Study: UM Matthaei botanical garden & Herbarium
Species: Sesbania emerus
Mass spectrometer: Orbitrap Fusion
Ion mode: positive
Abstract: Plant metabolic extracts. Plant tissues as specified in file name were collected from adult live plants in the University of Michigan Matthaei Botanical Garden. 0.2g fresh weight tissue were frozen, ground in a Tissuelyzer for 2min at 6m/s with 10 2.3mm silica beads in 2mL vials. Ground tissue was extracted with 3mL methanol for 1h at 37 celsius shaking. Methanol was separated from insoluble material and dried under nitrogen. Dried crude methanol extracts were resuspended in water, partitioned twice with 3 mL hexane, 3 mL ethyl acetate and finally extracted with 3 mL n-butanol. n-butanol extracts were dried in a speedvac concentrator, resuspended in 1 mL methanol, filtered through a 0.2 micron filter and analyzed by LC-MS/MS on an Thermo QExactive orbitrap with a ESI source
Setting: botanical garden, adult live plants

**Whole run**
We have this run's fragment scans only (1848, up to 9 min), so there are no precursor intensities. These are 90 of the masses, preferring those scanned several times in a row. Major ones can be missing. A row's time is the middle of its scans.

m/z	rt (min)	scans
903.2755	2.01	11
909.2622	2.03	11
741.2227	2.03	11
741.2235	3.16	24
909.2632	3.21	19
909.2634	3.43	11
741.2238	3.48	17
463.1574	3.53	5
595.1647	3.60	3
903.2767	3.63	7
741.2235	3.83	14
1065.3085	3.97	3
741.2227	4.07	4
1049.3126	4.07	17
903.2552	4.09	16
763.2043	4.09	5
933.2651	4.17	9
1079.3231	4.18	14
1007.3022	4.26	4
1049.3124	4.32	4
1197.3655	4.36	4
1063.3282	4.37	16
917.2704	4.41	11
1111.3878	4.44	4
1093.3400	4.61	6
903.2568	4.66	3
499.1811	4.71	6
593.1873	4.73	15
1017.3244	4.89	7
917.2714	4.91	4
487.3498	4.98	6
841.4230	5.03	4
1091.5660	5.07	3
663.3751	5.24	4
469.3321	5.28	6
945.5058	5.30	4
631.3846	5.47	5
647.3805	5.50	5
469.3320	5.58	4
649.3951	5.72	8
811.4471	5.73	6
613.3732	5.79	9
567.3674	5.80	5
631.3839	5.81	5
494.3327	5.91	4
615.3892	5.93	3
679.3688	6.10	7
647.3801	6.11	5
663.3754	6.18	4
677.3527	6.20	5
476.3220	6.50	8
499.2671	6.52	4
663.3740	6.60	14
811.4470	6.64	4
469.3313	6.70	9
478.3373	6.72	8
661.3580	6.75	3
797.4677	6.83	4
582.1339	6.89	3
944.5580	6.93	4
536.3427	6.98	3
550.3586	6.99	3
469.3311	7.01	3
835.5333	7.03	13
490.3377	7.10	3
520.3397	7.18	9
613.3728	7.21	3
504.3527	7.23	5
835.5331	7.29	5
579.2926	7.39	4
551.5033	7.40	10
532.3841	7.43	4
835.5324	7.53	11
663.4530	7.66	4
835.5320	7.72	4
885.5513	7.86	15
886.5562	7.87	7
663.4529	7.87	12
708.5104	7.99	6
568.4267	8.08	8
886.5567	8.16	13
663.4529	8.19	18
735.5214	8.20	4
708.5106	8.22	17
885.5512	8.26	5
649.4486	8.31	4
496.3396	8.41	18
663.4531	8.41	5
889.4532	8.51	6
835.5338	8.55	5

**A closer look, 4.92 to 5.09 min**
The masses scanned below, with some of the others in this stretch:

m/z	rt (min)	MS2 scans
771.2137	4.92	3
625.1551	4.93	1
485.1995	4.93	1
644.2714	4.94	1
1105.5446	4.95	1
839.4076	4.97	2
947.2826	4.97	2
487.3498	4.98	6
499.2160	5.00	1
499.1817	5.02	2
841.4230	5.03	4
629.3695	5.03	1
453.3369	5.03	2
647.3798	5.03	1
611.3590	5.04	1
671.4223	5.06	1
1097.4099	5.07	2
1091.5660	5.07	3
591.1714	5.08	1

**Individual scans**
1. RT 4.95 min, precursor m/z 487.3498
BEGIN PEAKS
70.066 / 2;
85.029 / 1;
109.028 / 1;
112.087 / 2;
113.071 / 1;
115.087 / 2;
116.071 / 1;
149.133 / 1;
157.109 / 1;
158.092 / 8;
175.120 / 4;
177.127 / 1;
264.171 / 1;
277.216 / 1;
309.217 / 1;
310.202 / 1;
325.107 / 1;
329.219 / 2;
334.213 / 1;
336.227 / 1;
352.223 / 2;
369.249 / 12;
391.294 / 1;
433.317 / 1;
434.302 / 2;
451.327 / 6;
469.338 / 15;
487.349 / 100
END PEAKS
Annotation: C24H47N4O6+; most likely C24H46N4O6 as [M+H]+. No structure assigned. Likely class: Carboxylic acids and derivatives.
Annotated peaks:
  70.066 C4H8N+
  85.029 C4H5O2+
  112.087 C5H10N3+
  113.071 C5H9N2O+
  115.087 C5H11N2O+
  116.071 C5H10NO2+
  157.109 C6H13N4O+
  158.092 C6H12N3O2+
  175.120 C6H15N4O2+
  177.127 C12H17O+
  264.171 C14H22N3O2+
  277.216 C18H29O2+
  309.217 C17H29N2O3+
  310.202 C17H28NO4+
  329.219 C15H29N4O4+
  369.249 C18H33N4O4+
  391.294 C23H39N2O3+
  433.317 C24H41N4O3+
  434.302 C24H40N3O4+
  451.327 C24H43N4O4+
  469.338 C24H45N4O5+
  487.349 precursor

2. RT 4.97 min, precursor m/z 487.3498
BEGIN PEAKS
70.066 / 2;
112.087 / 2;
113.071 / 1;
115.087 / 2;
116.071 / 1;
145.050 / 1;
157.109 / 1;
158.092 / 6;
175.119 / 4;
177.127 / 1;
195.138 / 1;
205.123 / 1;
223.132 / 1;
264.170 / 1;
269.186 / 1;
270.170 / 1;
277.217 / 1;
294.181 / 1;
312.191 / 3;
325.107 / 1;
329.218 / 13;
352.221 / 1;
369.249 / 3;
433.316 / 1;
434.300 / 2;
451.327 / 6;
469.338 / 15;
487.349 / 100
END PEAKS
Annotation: C24H47N4O6+; most likely C24H46N4O6 as [M+H]+. No structure assigned. Likely class: Carboxylic acids and derivatives.
Annotated peaks:
  70.066 C4H8N+
  112.087 C5H10N3+
  113.071 C5H9N2O+
  115.087 C5H11N2O+
  116.071 C5H10NO2+
  145.050 C6H9O4+
  158.092 C6H12N3O2+
  175.119 C6H15N4O2+
  177.127 C12H17O+
  195.138 C12H19O2+
  205.123 C13H17O2+
  264.170 C14H22N3O2+
  269.186 C14H25N2O3+
  270.170 C14H24NO4+
  277.217 C18H29O2+
  312.191 C15H26N3O4+
  329.218 C15H29N4O4+
  369.249 C18H33N4O4+
  433.316 C24H41N4O3+
  434.300 C24H40N3O4+
  451.327 C24H43N4O4+
  469.338 C24H45N4O5+
  487.349 precursor

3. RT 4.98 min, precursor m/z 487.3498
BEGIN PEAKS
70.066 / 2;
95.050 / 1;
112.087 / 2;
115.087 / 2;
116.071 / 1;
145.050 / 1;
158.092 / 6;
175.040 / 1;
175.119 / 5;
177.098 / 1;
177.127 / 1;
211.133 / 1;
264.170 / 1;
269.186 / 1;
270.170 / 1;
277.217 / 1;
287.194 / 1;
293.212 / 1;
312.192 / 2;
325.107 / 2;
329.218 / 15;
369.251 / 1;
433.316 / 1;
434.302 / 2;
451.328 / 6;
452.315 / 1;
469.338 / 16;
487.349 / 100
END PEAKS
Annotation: C24H47N4O6+; most likely C24H46N4O6 as [M+H]+. No structure assigned. Likely class: Carboxylic acids and derivatives.
Annotated peaks:
  70.066 C4H8N+
  95.050 C6H7O+
  112.087 C5H10N3+
  115.087 C5H11N2O+
  116.071 C5H10NO2+
  145.050 C6H9O4+
  158.092 C6H12N3O2+
  175.040 C10H7O3+
  175.119 C6H15N4O2+
  177.098 C5H13N4O3+
  177.127 C12H17O+
  211.133 C12H19O3+
  264.170 C14H22N3O2+
  269.186 C14H25N2O3+
  270.170 C14H24NO4+
  277.217 C18H29O2+
  293.212 C18H29O3+
  312.192 C15H26N3O4+
  329.218 C15H29N4O4+
  369.251 C18H33N4O4+
  433.316 C24H41N4O3+
  434.302 C24H40N3O4+
  451.328 C24H43N4O4+
  469.338 C24H45N4O5+
  487.349 precursor

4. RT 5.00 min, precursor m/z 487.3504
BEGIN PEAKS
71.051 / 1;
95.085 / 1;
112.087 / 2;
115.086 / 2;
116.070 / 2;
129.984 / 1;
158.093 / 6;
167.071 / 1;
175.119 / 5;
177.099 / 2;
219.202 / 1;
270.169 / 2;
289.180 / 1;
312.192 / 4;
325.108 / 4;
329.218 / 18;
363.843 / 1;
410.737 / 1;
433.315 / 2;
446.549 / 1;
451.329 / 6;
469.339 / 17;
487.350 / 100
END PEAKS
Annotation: C24H47N4O6+; most likely C24H46N4O6 as [M+H]+. No structure assigned. Likely class: Carboxylic acids and derivatives.
Annotated peaks:
  95.085 C7H11+
  112.087 C5H10N3+
  115.086 C5H11N2O+
  116.070 C5H10NO2+
  158.093 C6H12N3O2+
  167.071 C9H11O3+
  175.119 C6H15N4O2+
  177.099 C5H13N4O3+
  270.169 C14H24NO4+
  312.192 C15H26N3O4+
  329.218 C15H29N4O4+
  451.329 C24H43N4O4+
  469.339 C24H45N4O5+
  487.350 precursor

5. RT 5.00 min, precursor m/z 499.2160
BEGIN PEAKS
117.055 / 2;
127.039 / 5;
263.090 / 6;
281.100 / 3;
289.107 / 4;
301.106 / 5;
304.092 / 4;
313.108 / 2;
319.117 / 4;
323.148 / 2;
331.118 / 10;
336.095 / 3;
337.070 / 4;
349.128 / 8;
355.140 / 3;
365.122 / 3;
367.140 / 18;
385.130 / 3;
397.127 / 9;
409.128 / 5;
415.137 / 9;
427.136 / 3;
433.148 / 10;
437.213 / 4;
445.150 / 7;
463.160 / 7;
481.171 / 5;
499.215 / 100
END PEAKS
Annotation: Composition C24H35O11+; not identified further. A better scan would help confirm this.

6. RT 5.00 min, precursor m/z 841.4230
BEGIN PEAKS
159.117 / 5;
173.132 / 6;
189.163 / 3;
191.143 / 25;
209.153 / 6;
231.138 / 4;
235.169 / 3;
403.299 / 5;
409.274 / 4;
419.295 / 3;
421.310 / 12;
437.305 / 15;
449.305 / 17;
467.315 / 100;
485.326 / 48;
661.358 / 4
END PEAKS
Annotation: C42H65O17+; most likely C42H64O17 as [M+H]+. No structure assigned.
Annotated peaks:
  159.117 C12H15+
  173.132 C13H17+
  191.143 C13H19O+
  209.153 C13H21O2+
  231.138 C15H19O2+
  403.299 C29H39O+
  421.310 C29H41O2+
  437.305 C29H41O3+
  449.305 C30H41O3+
  467.315 C30H43O4+
  485.326 C30H45O5+

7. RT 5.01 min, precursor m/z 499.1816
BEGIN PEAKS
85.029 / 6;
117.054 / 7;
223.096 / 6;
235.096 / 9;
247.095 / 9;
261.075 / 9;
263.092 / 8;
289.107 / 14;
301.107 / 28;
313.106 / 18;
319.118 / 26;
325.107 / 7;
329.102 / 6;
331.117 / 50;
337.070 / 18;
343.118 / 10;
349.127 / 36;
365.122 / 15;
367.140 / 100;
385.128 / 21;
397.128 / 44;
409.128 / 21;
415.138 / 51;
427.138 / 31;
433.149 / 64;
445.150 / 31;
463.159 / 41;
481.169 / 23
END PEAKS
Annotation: Tentative composition C23H31O12+.
Annotated peaks:
  85.029 C4H5O2+
  117.054 C5H9O3+
  223.096 C12H15O4+
  235.096 C13H15O4+
  261.075 C14H13O5+
  263.092 C14H15O5+
  289.107 C16H17O5+
  301.107 C17H17O5+
  319.118 C17H19O6+
  331.117 C18H19O6+
  349.127 C18H21O7+
  365.122 C18H21O8+
  367.140 C18H23O8+
  385.128 C21H21O7+
  397.128 C22H21O7+
  409.128 C23H21O7+
  415.138 C22H23O8+
  427.138 C23H23O8+
  433.149 C22H25O9+
  445.150 C23H25O9+
  463.159 C23H27O10+
  481.169 C23H29O11+

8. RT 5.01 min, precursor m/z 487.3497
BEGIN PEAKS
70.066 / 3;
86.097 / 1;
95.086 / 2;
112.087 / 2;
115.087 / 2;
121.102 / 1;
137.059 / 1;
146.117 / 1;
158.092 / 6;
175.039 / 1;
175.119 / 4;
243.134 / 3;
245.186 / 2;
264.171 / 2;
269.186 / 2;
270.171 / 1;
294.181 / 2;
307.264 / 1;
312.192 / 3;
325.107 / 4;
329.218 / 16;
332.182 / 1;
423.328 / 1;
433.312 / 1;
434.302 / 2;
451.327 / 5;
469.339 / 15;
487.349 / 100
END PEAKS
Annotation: C24H47N4O6+; most likely C24H46N4O6 as [M+H]+. No structure assigned.
Annotated peaks:
  70.066 C4H8N+
  86.097 C5H12N+
  95.086 C7H11+
  112.087 C5H10N3+
  115.087 C5H11N2O+
  121.102 C9H13+
  137.059 C8H9O2+
  146.117 C7H16NO2+
  158.092 C6H12N3O2+
  175.039 C10H7O3+
  175.119 C6H15N4O2+
  243.134 C11H19N2O4+
  245.186 C12H25N2O3+
  264.171 C14H22N3O2+
  269.186 C14H25N2O3+
  270.171 C14H24NO4+
  307.264 C20H35O2+
  312.192 C15H26N3O4+
  329.218 C15H29N4O4+
  332.182 C14H26N3O6+
  434.302 C24H40N3O4+
  451.327 C24H43N4O4+
  469.339 C24H45N4O5+
  487.349 precursor

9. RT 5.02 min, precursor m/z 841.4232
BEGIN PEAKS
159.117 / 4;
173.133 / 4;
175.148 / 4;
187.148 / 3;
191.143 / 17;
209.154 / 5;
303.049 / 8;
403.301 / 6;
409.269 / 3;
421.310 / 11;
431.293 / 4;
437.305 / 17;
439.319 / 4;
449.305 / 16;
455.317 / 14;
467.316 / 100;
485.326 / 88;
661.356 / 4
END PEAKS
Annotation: C42H65O17+; most likely C42H64O17 as [M+H]+. No structure assigned.
Annotated peaks:
  191.143 C13H19O+
  209.154 C13H21O2+
  303.049 C15H11O7+
  403.301 C29H39O+
  421.310 C29H41O2+
  431.293 C30H39O2+
  437.305 C29H41O3+
  439.319 C29H43O3+
  449.305 C30H41O3+
  455.317 C29H43O4+
  467.316 C30H43O4+
  485.326 C30H45O5+
  661.356 C36H53O11+

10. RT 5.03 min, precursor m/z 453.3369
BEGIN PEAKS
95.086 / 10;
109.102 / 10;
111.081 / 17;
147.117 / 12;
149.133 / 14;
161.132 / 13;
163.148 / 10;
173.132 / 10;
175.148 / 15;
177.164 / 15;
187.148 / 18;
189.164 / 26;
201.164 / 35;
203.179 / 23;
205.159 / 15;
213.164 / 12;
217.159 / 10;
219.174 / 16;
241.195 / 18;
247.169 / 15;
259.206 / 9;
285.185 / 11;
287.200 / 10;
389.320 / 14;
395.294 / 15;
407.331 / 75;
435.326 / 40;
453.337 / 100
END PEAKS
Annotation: Composition C30H45O3+; not identified further. Likely class: Prenol lipids.
Annotated peaks:
  95.086 C7H11+
  109.102 C8H13+
  111.081 C7H11O+
  147.117 C11H15+
  149.133 C11H17+
  161.132 C12H17+
  163.148 C12H19+
  173.132 C13H17+
  175.148 C13H19+
  177.164 C13H21+
  187.148 C14H19+
  189.164 C14H21+
  201.164 C15H21+
  203.179 C15H23+
  205.159 C14H21O+
  213.164 C16H21+
  217.159 C15H21O+
  219.174 C15H23O+
  241.195 C18H25+
  247.169 C16H23O2+
  259.206 C18H27O+
  285.185 C19H25O2+
  287.200 C19H27O2+
  389.320 C29H41+
  395.294 C27H39O2+
  407.331 C29H43O+
  435.326 C30H43O2+
  453.337 precursor

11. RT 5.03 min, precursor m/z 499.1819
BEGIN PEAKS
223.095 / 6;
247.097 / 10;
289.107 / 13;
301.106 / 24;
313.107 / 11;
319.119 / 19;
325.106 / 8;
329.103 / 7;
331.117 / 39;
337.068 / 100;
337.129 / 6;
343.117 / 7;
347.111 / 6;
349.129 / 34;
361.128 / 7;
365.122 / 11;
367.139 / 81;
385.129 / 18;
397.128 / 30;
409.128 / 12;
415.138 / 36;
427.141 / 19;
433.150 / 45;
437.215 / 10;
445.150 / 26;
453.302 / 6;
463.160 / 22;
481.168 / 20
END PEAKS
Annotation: Tentative composition C23H31O12+.
Annotated peaks:
  247.097 C14H15O4+
  289.107 C16H17O5+
  301.106 C17H17O5+
  319.119 C17H19O6+
  331.117 C18H19O6+
  337.129 C17H21O7+
  349.129 C18H21O7+
  361.128 C19H21O7+
  365.122 C18H21O8+
  367.139 C18H23O8+
  385.129 C21H21O7+
  397.128 C22H21O7+
  409.128 C23H21O7+
  415.138 C22H23O8+
  433.150 C22H25O9+
  445.150 C23H25O9+
  463.160 C23H27O10+

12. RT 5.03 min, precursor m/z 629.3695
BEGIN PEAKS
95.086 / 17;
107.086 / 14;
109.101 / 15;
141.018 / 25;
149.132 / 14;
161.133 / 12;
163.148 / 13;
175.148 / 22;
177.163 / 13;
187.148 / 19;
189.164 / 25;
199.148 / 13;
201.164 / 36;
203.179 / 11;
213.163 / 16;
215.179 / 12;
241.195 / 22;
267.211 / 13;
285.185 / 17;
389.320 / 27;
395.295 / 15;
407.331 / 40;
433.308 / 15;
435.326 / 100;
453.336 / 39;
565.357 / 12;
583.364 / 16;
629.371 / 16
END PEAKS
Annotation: Tentative composition C36H53O9+.
Annotated peaks:
  95.086 C7H11+
  107.086 C8H11+
  109.101 C8H13+
  141.018 C6H5O4+
  149.132 C11H17+
  161.133 C12H17+
  163.148 C12H19+
  175.148 C13H19+
  177.163 C13H21+
  187.148 C14H19+
  189.164 C14H21+
  199.148 C15H19+
  201.164 C15H21+
  203.179 C15H23+
  213.163 C16H21+
  215.179 C16H23+
  241.195 C18H25+
  267.211 C20H27+
  285.185 C19H25O2+
  389.320 C29H41+
  395.295 C27H39O2+
  407.331 C29H43O+
  435.326 C30H43O2+
  453.336 C30H45O3+
  583.364 C35H51O7+
  629.371 precursor

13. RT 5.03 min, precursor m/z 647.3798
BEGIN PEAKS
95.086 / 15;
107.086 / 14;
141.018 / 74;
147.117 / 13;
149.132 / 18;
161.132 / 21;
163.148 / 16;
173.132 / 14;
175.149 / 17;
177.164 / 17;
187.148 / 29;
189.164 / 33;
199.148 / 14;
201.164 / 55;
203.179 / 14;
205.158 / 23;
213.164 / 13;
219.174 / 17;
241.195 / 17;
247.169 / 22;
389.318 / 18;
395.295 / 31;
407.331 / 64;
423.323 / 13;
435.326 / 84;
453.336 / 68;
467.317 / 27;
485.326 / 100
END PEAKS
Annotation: Composition C36H55O10+; not identified further.
Annotated peaks:
  95.086 C7H11+
  107.086 C8H11+
  141.018 C6H5O4+
  147.117 C11H15+
  149.132 C11H17+
  161.132 C12H17+
  163.148 C12H19+
  173.132 C13H17+
  175.149 C13H19+
  177.164 C13H21+
  187.148 C14H19+
  189.164 C14H21+
  199.148 C15H19+
  201.164 C15H21+
  203.179 C15H23+
  205.158 C14H21O+
  213.164 C16H21+
  219.174 C15H23O+
  241.195 C18H25+
  247.169 C16H23O2+
  395.295 C27H39O2+
  407.331 C29H43O+
  435.326 C30H43O2+
  453.336 C30H45O3+
  467.317 C30H43O4+
  485.326 C30H45O5+

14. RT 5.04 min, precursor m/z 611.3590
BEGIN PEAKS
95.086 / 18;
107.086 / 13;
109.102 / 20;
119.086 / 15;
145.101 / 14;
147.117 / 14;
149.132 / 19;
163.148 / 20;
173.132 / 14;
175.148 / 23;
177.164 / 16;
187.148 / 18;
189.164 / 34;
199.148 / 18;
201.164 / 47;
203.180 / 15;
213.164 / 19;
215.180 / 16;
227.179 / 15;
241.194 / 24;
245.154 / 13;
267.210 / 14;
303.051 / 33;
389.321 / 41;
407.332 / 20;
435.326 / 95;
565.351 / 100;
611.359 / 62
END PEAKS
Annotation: Composition C36H51O8+; not identified further.
Annotated peaks:
  95.086 C7H11+
  107.086 C8H11+
  109.102 C8H13+
  119.086 C9H11+
  145.101 C11H13+
  147.117 C11H15+
  149.132 C11H17+
  163.148 C12H19+
  173.132 C13H17+
  175.148 C13H19+
  177.164 C13H21+
  187.148 C14H19+
  189.164 C14H21+
  199.148 C15H19+
  201.164 C15H21+
  203.180 C15H23+
  213.164 C16H21+
  215.180 C16H23+
  227.179 C17H23+
  245.154 C16H21O2+
  267.210 C20H27+
  303.051 C15H11O7+
  389.321 C29H41+
  407.332 C29H43O+
  435.326 C30H43O2+
  565.351 C35H49O6+
  611.359 precursor

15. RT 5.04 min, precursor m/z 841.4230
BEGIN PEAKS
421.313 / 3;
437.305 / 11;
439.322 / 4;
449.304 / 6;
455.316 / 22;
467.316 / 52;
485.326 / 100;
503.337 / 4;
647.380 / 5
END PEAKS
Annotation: C42H65O17+; most likely C42H64O17 as [M+H]+. No structure assigned.
Annotated peaks:
  437.305 C29H41O3+
  439.322 C29H43O3+
  449.304 C30H41O3+
  455.316 C29H43O4+
  467.316 C30H43O4+
  485.326 C30H45O5+
  647.380 C36H55O10+

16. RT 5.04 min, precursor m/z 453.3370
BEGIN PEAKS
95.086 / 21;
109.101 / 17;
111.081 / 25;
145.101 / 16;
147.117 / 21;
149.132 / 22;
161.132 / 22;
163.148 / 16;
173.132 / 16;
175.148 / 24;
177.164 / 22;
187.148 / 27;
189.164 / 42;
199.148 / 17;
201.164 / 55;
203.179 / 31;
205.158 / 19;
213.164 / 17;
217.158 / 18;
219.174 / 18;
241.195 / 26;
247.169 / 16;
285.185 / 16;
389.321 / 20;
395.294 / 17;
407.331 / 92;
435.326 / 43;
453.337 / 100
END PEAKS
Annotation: Composition C30H45O3+; not identified further. Likely class: Prenol lipids.
Annotated peaks:
  95.086 C7H11+
  109.101 C8H13+
  111.081 C7H11O+
  145.101 C11H13+
  147.117 C11H15+
  149.132 C11H17+
  161.132 C12H17+
  163.148 C12H19+
  173.132 C13H17+
  175.148 C13H19+
  177.164 C13H21+
  187.148 C14H19+
  189.164 C14H21+
  199.148 C15H19+
  201.164 C15H21+
  203.179 C15H23+
  205.158 C14H21O+
  213.164 C16H21+
  217.158 C15H21O+
  219.174 C15H23O+
  241.195 C18H25+
  247.169 C16H23O2+
  285.185 C19H25O2+
  389.321 C29H41+
  395.294 C27H39O2+
  407.331 C29H43O+
  435.326 C30H43O2+
  453.337 precursor

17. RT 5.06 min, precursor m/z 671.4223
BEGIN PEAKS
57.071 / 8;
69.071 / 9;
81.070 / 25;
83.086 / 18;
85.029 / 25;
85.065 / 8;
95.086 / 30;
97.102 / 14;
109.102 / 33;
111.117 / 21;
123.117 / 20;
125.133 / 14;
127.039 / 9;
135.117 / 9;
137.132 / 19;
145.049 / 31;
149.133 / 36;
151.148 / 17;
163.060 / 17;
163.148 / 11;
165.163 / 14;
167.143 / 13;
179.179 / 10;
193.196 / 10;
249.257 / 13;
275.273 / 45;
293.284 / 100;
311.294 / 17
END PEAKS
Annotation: C32H63O14+; most likely C32H62O14 as [M+H]+. No structure assigned.
Annotated peaks:
  57.071 C4H9+
  69.071 C5H9+
  81.070 C6H9+
  83.086 C6H11+
  85.029 C4H5O2+
  85.065 C5H9O+
  95.086 C7H11+
  97.102 C7H13+
  109.102 C8H13+
  111.117 C8H15+
  123.117 C9H15+
  125.133 C9H17+
  127.039 C6H7O3+
  135.117 C10H15+
  137.132 C10H17+
  145.049 C6H9O4+
  149.133 C11H17+
  151.148 C11H19+
  163.060 C6H11O5+
  163.148 C12H19+
  165.163 C12H21+
  167.143 C11H19O+
  179.179 C13H23+
  193.196 C14H25+
  249.257 C18H33+
  275.273 C20H35+
  293.284 C20H37O+
  311.294 C20H39O2+

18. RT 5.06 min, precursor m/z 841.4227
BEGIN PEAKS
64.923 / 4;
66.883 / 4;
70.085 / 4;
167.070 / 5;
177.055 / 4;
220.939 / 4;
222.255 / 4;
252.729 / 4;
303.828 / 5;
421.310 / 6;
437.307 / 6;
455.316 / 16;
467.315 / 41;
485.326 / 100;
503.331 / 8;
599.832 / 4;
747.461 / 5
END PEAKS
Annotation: C42H65O17+; most likely C42H64O17 as [M+H]+. No structure assigned.
Annotated peaks:
  167.070 C9H11O3+
  177.055 C10H9O3+
  421.310 C29H41O2+
  437.307 C29H41O3+
  455.316 C29H43O4+
  467.315 C30H43O4+
  485.326 C30H45O5+

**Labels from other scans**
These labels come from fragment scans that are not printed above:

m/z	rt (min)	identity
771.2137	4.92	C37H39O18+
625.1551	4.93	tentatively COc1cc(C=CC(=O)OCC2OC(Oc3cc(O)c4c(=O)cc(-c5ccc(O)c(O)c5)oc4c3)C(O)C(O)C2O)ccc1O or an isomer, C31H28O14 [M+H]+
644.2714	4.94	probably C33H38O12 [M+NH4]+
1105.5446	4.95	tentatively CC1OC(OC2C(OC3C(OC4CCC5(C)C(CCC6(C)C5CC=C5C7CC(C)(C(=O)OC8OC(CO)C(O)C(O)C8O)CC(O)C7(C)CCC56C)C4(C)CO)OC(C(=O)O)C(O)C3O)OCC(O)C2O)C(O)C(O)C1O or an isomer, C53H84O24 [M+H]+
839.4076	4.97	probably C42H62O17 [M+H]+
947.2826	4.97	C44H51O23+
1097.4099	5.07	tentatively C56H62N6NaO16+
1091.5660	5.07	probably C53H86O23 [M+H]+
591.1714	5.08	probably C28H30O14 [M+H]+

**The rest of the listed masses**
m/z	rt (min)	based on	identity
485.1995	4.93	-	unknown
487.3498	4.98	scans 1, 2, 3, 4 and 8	probably C24H46N4O6 [M+H]+
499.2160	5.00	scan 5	probably C24H35O11+
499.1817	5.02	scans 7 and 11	tentatively C23H31O12+
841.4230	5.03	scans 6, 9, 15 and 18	probably C42H64O17 [M+H]+
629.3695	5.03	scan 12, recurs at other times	tentatively C36H53O9+ (perhaps background, or a peak's tail)
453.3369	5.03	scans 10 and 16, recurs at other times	C30H45O3+ (perhaps background, or a peak's tail)
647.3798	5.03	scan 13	C36H55O10+
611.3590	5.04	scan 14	C36H51O8+
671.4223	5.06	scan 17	probably C32H62O14 [M+H]+